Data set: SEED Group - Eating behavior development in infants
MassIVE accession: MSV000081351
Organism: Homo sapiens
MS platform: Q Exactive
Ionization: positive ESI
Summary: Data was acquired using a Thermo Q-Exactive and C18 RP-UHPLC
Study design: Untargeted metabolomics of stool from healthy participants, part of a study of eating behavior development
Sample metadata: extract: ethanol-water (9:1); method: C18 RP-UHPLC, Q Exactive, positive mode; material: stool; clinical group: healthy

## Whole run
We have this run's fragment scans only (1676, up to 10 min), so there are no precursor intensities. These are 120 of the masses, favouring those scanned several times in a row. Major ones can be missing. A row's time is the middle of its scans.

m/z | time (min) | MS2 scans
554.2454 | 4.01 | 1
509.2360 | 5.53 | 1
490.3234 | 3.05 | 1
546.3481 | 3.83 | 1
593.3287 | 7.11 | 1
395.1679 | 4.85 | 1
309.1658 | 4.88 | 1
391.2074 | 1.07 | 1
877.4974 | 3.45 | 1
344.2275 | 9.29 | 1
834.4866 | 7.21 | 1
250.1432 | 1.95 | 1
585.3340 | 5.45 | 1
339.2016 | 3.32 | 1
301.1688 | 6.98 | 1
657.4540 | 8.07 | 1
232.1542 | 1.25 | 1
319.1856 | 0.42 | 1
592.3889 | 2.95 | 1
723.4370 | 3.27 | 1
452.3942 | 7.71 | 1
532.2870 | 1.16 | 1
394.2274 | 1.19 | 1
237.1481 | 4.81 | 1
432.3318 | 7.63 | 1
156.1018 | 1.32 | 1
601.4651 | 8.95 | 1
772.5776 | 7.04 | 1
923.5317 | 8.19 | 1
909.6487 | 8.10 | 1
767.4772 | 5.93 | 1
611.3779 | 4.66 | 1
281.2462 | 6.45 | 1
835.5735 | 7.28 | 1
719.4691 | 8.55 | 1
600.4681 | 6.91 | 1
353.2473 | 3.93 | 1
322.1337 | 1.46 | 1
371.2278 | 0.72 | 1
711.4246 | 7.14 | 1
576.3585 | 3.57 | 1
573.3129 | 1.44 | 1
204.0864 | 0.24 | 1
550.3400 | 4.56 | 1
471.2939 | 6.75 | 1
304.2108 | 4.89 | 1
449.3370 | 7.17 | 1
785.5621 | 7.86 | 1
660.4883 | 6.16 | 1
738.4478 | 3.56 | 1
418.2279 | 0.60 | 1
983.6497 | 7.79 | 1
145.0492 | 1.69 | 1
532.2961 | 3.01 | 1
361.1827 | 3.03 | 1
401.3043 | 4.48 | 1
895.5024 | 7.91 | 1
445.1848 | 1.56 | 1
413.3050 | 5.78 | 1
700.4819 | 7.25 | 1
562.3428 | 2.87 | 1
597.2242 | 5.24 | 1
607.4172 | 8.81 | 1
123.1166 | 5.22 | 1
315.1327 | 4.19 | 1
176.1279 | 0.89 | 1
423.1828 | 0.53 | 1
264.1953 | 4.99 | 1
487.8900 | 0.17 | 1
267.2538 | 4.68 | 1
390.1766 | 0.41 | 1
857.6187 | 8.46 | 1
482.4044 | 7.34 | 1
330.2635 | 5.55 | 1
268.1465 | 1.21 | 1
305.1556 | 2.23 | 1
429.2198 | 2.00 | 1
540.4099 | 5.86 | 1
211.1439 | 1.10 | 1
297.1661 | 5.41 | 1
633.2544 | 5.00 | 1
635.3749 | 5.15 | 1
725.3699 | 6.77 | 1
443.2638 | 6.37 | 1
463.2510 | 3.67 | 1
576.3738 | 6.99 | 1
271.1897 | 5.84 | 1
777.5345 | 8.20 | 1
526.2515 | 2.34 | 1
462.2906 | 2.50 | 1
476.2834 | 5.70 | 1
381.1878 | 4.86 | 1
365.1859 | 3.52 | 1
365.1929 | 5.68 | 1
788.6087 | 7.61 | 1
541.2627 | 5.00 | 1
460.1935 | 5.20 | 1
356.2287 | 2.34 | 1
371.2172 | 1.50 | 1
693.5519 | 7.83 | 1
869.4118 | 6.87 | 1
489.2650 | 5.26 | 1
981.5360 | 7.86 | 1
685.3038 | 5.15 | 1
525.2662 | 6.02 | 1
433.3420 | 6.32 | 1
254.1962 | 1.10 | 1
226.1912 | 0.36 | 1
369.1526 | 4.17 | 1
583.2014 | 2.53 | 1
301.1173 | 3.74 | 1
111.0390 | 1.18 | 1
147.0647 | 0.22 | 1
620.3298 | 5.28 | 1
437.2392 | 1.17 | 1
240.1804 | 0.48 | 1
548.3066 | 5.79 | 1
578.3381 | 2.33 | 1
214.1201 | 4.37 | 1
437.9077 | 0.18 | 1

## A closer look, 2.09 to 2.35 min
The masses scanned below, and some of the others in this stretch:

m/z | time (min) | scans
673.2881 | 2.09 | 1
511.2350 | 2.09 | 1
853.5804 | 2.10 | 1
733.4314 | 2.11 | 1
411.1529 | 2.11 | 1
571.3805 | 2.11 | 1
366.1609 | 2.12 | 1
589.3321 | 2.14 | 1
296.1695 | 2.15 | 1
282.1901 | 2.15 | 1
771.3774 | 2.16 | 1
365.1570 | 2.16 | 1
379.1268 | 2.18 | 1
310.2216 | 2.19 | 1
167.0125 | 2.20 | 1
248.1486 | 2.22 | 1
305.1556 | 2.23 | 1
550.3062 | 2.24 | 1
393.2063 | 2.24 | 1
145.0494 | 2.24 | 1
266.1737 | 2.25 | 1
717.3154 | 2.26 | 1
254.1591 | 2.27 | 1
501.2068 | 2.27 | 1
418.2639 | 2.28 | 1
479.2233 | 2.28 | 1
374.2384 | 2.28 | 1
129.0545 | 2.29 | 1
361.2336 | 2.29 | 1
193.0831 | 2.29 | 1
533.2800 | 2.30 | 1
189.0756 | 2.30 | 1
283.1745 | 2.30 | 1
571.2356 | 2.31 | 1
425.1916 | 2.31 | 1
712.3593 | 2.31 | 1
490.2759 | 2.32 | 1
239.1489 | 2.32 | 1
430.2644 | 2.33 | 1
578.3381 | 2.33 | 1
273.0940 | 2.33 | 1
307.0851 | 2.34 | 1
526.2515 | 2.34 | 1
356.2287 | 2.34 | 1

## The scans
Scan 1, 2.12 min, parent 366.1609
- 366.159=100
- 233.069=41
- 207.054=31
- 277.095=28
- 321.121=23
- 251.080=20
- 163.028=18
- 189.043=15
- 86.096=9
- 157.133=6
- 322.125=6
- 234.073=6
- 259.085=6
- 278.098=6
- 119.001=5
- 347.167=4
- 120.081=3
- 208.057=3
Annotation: By mass alone: 120.081 C8H10N+, 86.096 C5H12N+. Commonly read as 86.096 (leucine or isoleucine immonium), though other structures fit.

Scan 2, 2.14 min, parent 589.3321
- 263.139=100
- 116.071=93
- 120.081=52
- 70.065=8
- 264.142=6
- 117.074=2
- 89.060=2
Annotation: By mass alone: 120.081 C8H10N+, 116.071 C5H10NO2+, 70.065 C4H8N+. Commonly read as 120.081 (phenylalanine immonium), though other structures fit.

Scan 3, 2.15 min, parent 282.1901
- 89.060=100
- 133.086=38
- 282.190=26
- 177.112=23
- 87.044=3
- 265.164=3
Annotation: Likely 18-Crown-6, C1COCCOCCOCCOCCOCCO1 (C12H24O6, [M+NH4]+). Confidence 0.79. Likely class: Organooxygen compounds.
Chance of each structure for C12H24O6 [M+NH4]+: 18-Crown-6, C1COCCOCCOCCOCCOCCO1 (0.79) | not listed (0.21)
Peaks: 89.060 C4H9O2+ | 177.112 C8H17O4+ | 282.190 C12H28NO6+ precursor

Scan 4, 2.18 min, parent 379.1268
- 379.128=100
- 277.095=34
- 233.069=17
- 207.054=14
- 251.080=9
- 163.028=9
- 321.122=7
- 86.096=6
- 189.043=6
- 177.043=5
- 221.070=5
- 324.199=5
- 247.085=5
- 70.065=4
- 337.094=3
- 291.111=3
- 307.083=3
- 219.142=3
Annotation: Reads as metal adduct ion. Confidence 0.53.

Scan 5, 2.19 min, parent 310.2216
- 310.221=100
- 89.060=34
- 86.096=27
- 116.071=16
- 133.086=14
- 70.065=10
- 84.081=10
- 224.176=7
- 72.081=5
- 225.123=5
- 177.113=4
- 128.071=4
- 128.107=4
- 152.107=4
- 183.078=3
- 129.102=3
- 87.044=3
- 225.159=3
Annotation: Best ion formula, uncertain: C14H32NO6+. This scan alone may not settle the call. Confidence 0.74.
Peaks: 70.065 C4H8N+ | 72.081 C4H10N+ | 84.081 C5H10N+ | 86.096 C5H12N+ | 87.044 C4H7O2+ | 89.060 C4H9O2+ | 116.071 C5H10NO2+ | 128.071 C6H10NO2+ | 128.107 C7H14NO+ | 152.107 C9H14NO+ | 177.113 C8H17O4+ | 310.221 C14H32NO6+ precursor

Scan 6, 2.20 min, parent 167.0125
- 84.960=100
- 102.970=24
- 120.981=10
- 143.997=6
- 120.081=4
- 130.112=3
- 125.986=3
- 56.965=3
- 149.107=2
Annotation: Reads as calcium adduct ion (CaC5H7N2O2+). Confidence 0.89.

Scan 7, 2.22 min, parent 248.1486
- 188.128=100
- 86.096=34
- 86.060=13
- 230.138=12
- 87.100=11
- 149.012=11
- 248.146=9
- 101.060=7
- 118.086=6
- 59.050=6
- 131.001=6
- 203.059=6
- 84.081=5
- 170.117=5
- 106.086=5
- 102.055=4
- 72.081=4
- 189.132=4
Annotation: Likely formula C11H21NO5 ([M+H]+, ion C11H22NO5+). Confidence 0.91.
Chance of each structure for C11H21NO5 [M+H]+: 3-[(2,4-dihydroxy-3,3-dimethylbutanoyl)amino]propyl acetate, CC(=O)OCCCNC(=O)C(O)C(C)(C)CO (0.43) | CC(=O)OCC(C)(C)C(O)C(=O)NCCCO (in silico) (0.09) | not listed (0.48)
Peaks: 59.050 C3H7O+ | 72.081 C4H10N+ | 84.081 C5H10N+ | 86.060 C4H8NO+ | 86.096 C5H12N+ | 101.060 C5H9O2+ | 102.055 C4H8NO2+ | 106.086 C4H12NO2+ | 118.086 C5H12NO2+ | 170.117 C9H16NO2+ | 188.128 C9H18NO3+ | 230.138 C11H20NO4+

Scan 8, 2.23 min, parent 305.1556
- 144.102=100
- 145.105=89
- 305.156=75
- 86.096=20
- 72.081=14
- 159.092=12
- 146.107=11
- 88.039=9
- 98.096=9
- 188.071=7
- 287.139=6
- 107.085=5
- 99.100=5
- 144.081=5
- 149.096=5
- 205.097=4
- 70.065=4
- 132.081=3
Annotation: By mass alone: 107.085 C8H11+, 98.096 C6H12N+, 88.039 C3H6NO2+, 86.096 C5H12N+, 72.081 C4H10N+. Commonly read as 86.096 (leucine or isoleucine immonium), though other structures fit.

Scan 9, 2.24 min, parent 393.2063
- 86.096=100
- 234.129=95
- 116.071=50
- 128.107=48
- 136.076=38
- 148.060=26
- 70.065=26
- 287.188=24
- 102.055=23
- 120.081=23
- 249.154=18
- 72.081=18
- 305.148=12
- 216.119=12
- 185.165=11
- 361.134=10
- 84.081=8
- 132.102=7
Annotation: By mass alone: 136.076 C8H10NO+, 128.107 C7H14NO+, 120.081 C8H10N+, 116.071 C5H10NO2+, 102.055 C4H8NO2+, 86.096 C5H12N+, 84.081 C5H10N+, 72.081 C4H10N+, 70.065 C4H8N+. Commonly read as 136.076 (tyrosine immonium), 120.081 (phenylalanine immonium), 86.096 (leucine or isoleucine immonium), though other structures fit.

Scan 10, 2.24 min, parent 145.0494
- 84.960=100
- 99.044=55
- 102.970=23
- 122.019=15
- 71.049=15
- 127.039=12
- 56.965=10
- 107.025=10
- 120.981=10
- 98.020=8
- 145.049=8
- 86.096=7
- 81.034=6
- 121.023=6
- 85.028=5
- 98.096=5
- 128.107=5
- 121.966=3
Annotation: Best ion formula, uncertain: C6H9O4+. May be an in-source fragment. Some main peaks are unassigned, so the spectrum may be mixed.

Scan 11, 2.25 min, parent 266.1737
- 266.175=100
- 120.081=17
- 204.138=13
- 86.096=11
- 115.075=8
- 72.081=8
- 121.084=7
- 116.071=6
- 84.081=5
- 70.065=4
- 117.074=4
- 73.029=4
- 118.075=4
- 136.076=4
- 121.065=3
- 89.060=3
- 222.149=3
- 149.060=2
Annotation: Best ion formula, uncertain: C15H24NO3+. This scan alone may not settle the call. Confidence 0.66.
Peaks: 70.065 C4H8N+ | 72.081 C4H10N+ | 73.029 C3H5O2+ | 84.081 C5H10N+ | 86.096 C5H12N+ | 115.075 C6H11O2+ | 116.071 C5H10NO2+ | 120.081 C8H10N+ | 121.065 C8H9O+ | 136.076 C8H10NO+ | 149.060 C9H9O2+ | 204.138 C13H18NO+ | 222.149 C13H20NO2+ | 266.175 C15H24NO3+ precursor

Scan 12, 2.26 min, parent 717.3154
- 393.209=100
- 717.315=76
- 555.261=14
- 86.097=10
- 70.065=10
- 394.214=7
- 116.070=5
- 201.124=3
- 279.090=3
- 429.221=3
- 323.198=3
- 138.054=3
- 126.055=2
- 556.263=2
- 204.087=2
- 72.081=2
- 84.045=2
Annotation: Losses from the precursor: C6H10O5 to 555.261, C12H20O10 to 393.209. By mass alone: 116.070 C5H10NO2+, 86.097 C5H12N+, 70.065 C4H8N+.

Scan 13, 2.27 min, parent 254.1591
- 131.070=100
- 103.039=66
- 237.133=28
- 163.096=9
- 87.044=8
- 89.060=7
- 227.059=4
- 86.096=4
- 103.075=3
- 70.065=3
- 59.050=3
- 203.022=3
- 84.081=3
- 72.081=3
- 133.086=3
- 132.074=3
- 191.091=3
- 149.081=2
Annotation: [M+NH4]+ of C10H20O6; best candidate, uncertain: ethyl 2-[2-[2-(2-hydroxyethoxy)ethoxy]ethoxy]acetate, CCOC(=O)COCCOCCOCCO. Confidence 0.60. Likely class: Carboxylic acids and derivatives.
Chance of each structure for C10H20O6 [M+NH4]+: ethyl 2-[2-[2-(2-hydroxyethoxy)ethoxy]ethoxy]acetate, CCOC(=O)COCCOCCOCCO (0.60) | not listed (0.40)
Peaks: 87.044 C4H7O2+ | 89.060 C4H9O2+ | 103.039 C4H7O3+ | 131.070 C6H11O3+ | 163.096 C7H15O4+ | 237.133 C10H21O6+

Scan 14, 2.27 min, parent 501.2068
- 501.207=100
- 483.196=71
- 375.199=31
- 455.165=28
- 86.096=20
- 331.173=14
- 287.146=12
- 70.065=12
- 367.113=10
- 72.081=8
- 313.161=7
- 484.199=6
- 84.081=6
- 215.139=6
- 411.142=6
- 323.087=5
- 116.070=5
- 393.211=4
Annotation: Losses from the precursor: H2O to 483.196, C2H6O to 455.165. Candidate ion formulas, none certain: C22H33N2O11+, score 0.90. Top candidate: [M+H]+ of C22H32N2O11. Under C22H33N2O11+: assigned product ions: 483.196 C22H31N2O10+, 455.165 C20H27N2O10+, 411.142 C18H23N2O9+, 367.113 C16H19N2O8+, 331.173 C11H27N2O9+, 323.087 C14H15N2O7+, 313.161 C11H25N2O8+, 287.146 C9H23N2O8+, 215.139 C10H19N2O3+, 116.070 C5H10NO2+, 86.096 C5H12N+, 84.081 C5H10N+, 72.081 C4H10N+, 70.065 C4H8N+.

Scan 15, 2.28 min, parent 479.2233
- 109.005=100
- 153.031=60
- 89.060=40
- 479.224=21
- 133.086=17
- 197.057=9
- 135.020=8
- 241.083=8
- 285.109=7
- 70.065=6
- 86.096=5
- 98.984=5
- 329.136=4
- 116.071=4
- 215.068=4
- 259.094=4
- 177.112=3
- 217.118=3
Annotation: Likely formula C18H39O12P ([M+H]+, ion C18H40O12P+). Confidence 0.89.
Chance of each structure for C18H39O12P [M+H]+: O=P(O)(O)CCOCCOCCOCCOCCOCCOCCOCCOCCO (in silico) (0.16) | tris[2-[2-(2-hydroxyethoxy)ethoxy]ethyl] phosphite, OCCOCCOCCOP(OCCOCCOCCO)OCCOCCOCCO (0.10) | not listed (0.74)
Peaks: 89.060 C4H9O2+ | 98.984 H4O4P+ | 109.005 C2H6O3P+ | 135.020 C4H8O3P+ | 153.031 C4H10O4P+ | 197.057 C6H14O5P+ | 241.083 C8H18O6P+ | 285.109 C10H22O7P+ | 329.136 C12H26O8P+ | 479.224 C18H40O12P+ precursor

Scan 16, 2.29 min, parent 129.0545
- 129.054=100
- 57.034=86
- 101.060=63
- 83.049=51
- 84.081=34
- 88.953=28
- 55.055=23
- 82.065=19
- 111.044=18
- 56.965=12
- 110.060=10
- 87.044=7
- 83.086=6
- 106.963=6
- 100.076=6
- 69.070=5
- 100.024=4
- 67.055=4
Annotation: Losses from the precursor: H2O to 111.044, CO to 101.060, CH2O2 to 83.049, C2H2O3 to 55.055. By mass alone: 111.044 C6H7O2+, 101.060 C5H9O2+, 87.044 C4H7O2+, 83.049 C5H7O+, 69.070 C5H9+, 57.034 C3H5O+, 55.055 C4H7+.

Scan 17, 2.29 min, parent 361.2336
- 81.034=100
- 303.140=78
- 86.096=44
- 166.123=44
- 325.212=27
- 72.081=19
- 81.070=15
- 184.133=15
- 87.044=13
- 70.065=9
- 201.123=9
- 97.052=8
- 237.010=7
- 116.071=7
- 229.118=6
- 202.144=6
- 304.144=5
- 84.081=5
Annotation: Losses from the precursor: 2 H2O to 325.212. By mass alone: 166.123 C10H16NO+, 116.071 C5H10NO2+, 87.044 C4H7O2+, 86.096 C5H12N+, 81.070 C6H9+, 81.034 C5H5O+, 72.081 C4H10N+, 70.065 C4H8N+. Commonly read as 86.096 (leucine or isoleucine immonium), though other structures fit.

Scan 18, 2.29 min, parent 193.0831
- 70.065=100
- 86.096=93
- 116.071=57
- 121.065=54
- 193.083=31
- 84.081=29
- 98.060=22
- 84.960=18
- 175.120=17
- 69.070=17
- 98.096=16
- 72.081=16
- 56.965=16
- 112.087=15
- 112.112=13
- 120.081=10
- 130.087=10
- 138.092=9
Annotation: By mass alone: 130.087 C6H12NO2+, 121.065 C8H9O+, 120.081 C8H10N+, 116.071 C5H10NO2+, 112.087 C5H10N3+, 98.060 C5H8NO+, 86.096 C5H12N+, 72.081 C4H10N+, 69.070 C5H9+. Commonly read as 86.096 (leucine or isoleucine immonium), though other structures fit.

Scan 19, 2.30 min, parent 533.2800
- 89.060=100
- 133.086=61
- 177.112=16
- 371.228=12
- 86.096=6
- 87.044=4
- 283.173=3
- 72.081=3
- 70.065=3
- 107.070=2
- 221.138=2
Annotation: Likely formula C22H44O14 ([M+H]+, ion C22H45O14+). Confidence 0.93. Likely class: Organooxygen compounds.
Chance of each structure for C22H44O14 [M+H]+: OCCOCCOCCOCCOCCOCCOCCOCCOC1OC(CO)C(O)C(O)C1O (in silico) (0.19) | not listed (0.81)
Peaks: 89.060 C4H9O2+ | 177.112 C8H17O4+ | 371.228 C16H35O9+

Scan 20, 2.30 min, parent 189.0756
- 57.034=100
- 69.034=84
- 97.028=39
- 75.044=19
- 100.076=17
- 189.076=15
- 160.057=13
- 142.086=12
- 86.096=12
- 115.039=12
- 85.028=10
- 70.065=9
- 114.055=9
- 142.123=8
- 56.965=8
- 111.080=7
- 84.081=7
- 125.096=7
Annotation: Losses from the precursor: C5H8O4 to 57.034. By mass alone: 115.039 C5H7O3+, 114.055 C5H8NO2+, 111.080 C7H11O+, 97.028 C5H5O2+, 85.028 C4H5O2+, 84.081 C5H10N+, 75.044 C3H7O2+, 70.065 C4H8N+, 69.034 C4H5O+, 57.034 C3H5O+.

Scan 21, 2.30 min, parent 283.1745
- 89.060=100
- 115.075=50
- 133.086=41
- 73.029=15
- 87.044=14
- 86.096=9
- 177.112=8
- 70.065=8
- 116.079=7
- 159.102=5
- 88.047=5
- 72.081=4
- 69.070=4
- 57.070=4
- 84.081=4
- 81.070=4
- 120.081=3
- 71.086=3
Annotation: Ion formula C12H27O7+; adduct and structure open. Confidence 1.00.
Peaks: 69.070 C5H9+ | 73.029 C3H5O2+ | 87.044 C4H7O2+ | 89.060 C4H9O2+ | 115.075 C6H11O2+ | 177.112 C8H17O4+

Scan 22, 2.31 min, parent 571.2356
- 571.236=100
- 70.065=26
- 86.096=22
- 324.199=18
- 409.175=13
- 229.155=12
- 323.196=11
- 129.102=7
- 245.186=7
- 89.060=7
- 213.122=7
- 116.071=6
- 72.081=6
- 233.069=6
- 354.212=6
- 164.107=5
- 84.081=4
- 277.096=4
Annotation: Elutes with scan 19, and together they fit one molecule, C22H44O14, as [M+H]+ there and [M+K]+ here. Going by this scan only: By mass alone: 116.071 C5H10NO2+, 89.060 C4H9O2+, 86.096 C5H12N+, 84.081 C5H10N+, 72.081 C4H10N+, 70.065 C4H8N+. Commonly read as 89.060 (polyethylene glycol unit), 86.096 (leucine or isoleucine immonium), 84.081 (lysine or pipecolate immonium), though other structures fit.

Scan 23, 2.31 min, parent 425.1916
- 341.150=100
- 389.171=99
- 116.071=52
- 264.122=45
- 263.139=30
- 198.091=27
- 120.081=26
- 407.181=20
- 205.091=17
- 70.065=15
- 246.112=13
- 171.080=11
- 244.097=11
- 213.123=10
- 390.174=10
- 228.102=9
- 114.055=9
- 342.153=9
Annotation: Likely formula C20H28N2O8 ([M+H]+, ion C20H29N2O8+). Confidence 0.95. Likely class: Carboxylic acids and derivatives.
Chance of each structure for C20H28N2O8 [M+H]+: O=C(CNC(Cc1ccccc1)C(=O)N1CCCC1C(=O)O)C(O)C(O)C(O)CO (in silico) (0.13) | O=C(O)C1CCCN1C(=O)C(Cc1ccccc1)NCC1(O)OC(CO)C(O)C1O (in silico) (0.04) | not listed (0.83)
Peaks: 70.065 C4H8N+ | 114.055 C5H8NO2+ | 116.071 C5H10NO2+ | 120.081 C8H10N+ | 171.080 C12H11O+ | 198.091 C13H12NO+ | 213.123 C10H17N2O3+ | 228.102 C14H14NO2+ | 244.097 C14H14NO3+ | 246.112 C14H16NO3+ | 263.139 C14H19N2O3+ | 264.122 C14H18NO4+ | 341.150 C19H21N2O4+ | 389.171 C20H25N2O6+ | 407.181 C20H27N2O7+

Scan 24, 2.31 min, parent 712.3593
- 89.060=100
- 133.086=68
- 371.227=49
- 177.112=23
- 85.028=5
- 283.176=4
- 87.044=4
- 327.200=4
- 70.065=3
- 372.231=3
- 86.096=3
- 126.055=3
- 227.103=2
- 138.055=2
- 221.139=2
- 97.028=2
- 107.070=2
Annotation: By mass alone: 89.060 C4H9O2+, 85.028 C4H5O2+. Commonly read as 89.060 (polyethylene glycol unit), though other structures fit.

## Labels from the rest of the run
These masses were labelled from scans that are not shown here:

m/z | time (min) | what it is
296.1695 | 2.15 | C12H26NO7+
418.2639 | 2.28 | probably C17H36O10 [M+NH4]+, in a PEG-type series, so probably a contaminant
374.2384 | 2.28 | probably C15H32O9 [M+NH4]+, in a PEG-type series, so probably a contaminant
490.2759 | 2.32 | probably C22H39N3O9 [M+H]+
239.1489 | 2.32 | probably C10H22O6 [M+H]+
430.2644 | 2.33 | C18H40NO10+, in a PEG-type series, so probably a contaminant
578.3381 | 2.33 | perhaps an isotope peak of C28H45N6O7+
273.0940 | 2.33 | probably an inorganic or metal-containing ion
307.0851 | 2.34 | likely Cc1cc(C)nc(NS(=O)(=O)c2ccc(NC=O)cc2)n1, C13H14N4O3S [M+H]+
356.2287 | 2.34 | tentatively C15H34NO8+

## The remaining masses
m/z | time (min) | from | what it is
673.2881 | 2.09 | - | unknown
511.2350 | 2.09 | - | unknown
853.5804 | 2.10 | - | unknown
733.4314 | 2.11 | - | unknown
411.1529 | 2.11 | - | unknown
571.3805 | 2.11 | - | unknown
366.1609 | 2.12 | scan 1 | unknown
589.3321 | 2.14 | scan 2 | unknown
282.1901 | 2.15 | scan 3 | likely 18-Crown-6, C12H24O6 [M+NH4]+, usually a lab contaminant
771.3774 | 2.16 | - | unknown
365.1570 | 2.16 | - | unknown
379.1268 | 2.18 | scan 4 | probably a metal adduct ion
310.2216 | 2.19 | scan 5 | tentatively C14H32NO6+
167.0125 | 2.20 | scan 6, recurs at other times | probably a calcium adduct ion (perhaps background, or a peak's tail)
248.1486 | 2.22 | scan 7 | probably C11H21NO5 [M+H]+
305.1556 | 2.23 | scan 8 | unknown
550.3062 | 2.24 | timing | probably [M+NH4]+ of the molecule that gives 533.2800 (C22H44O14)
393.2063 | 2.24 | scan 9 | unknown
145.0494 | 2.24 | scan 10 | tentatively C6H9O4+ (the spectrum may be mixed)
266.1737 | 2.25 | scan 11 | tentatively C15H24NO3+
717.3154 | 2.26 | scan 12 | unknown
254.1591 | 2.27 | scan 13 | tentatively ethyl 2-[2-[2-(2-hydroxyethoxy)ethoxy]ethoxy]acetate, C10H20O6 [M+NH4]+, usually a lab contaminant
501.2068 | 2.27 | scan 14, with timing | probably [M+Na]+ of the molecule that gives 479.2233 (C18H39O12P)
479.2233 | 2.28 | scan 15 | probably C18H39O12P [M+H]+
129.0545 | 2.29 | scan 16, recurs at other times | unknown (perhaps background, or a peak's tail)
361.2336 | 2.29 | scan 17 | unknown
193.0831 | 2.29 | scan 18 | unknown
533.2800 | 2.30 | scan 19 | probably C22H44O14 [M+H]+
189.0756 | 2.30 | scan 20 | unknown
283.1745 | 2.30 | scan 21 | C12H27O7+
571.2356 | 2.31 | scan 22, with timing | probably [M+K]+ of the molecule that gives 533.2800 (C22H44O14)
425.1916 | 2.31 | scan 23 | probably C20H28N2O8 [M+H]+
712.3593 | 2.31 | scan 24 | unknown
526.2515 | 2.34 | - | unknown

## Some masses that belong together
- At 2.28 min, 2 masses probably come from one molecule, C18H39O12P: 479.2233 [M+H]+ and 501.2068 [M+Na]+.
- At 2.30 min, 3 masses probably come from one molecule, C22H44O14: 533.2800 [M+H]+, 550.3062 [M+NH4]+ and 571.2356 [M+K]+.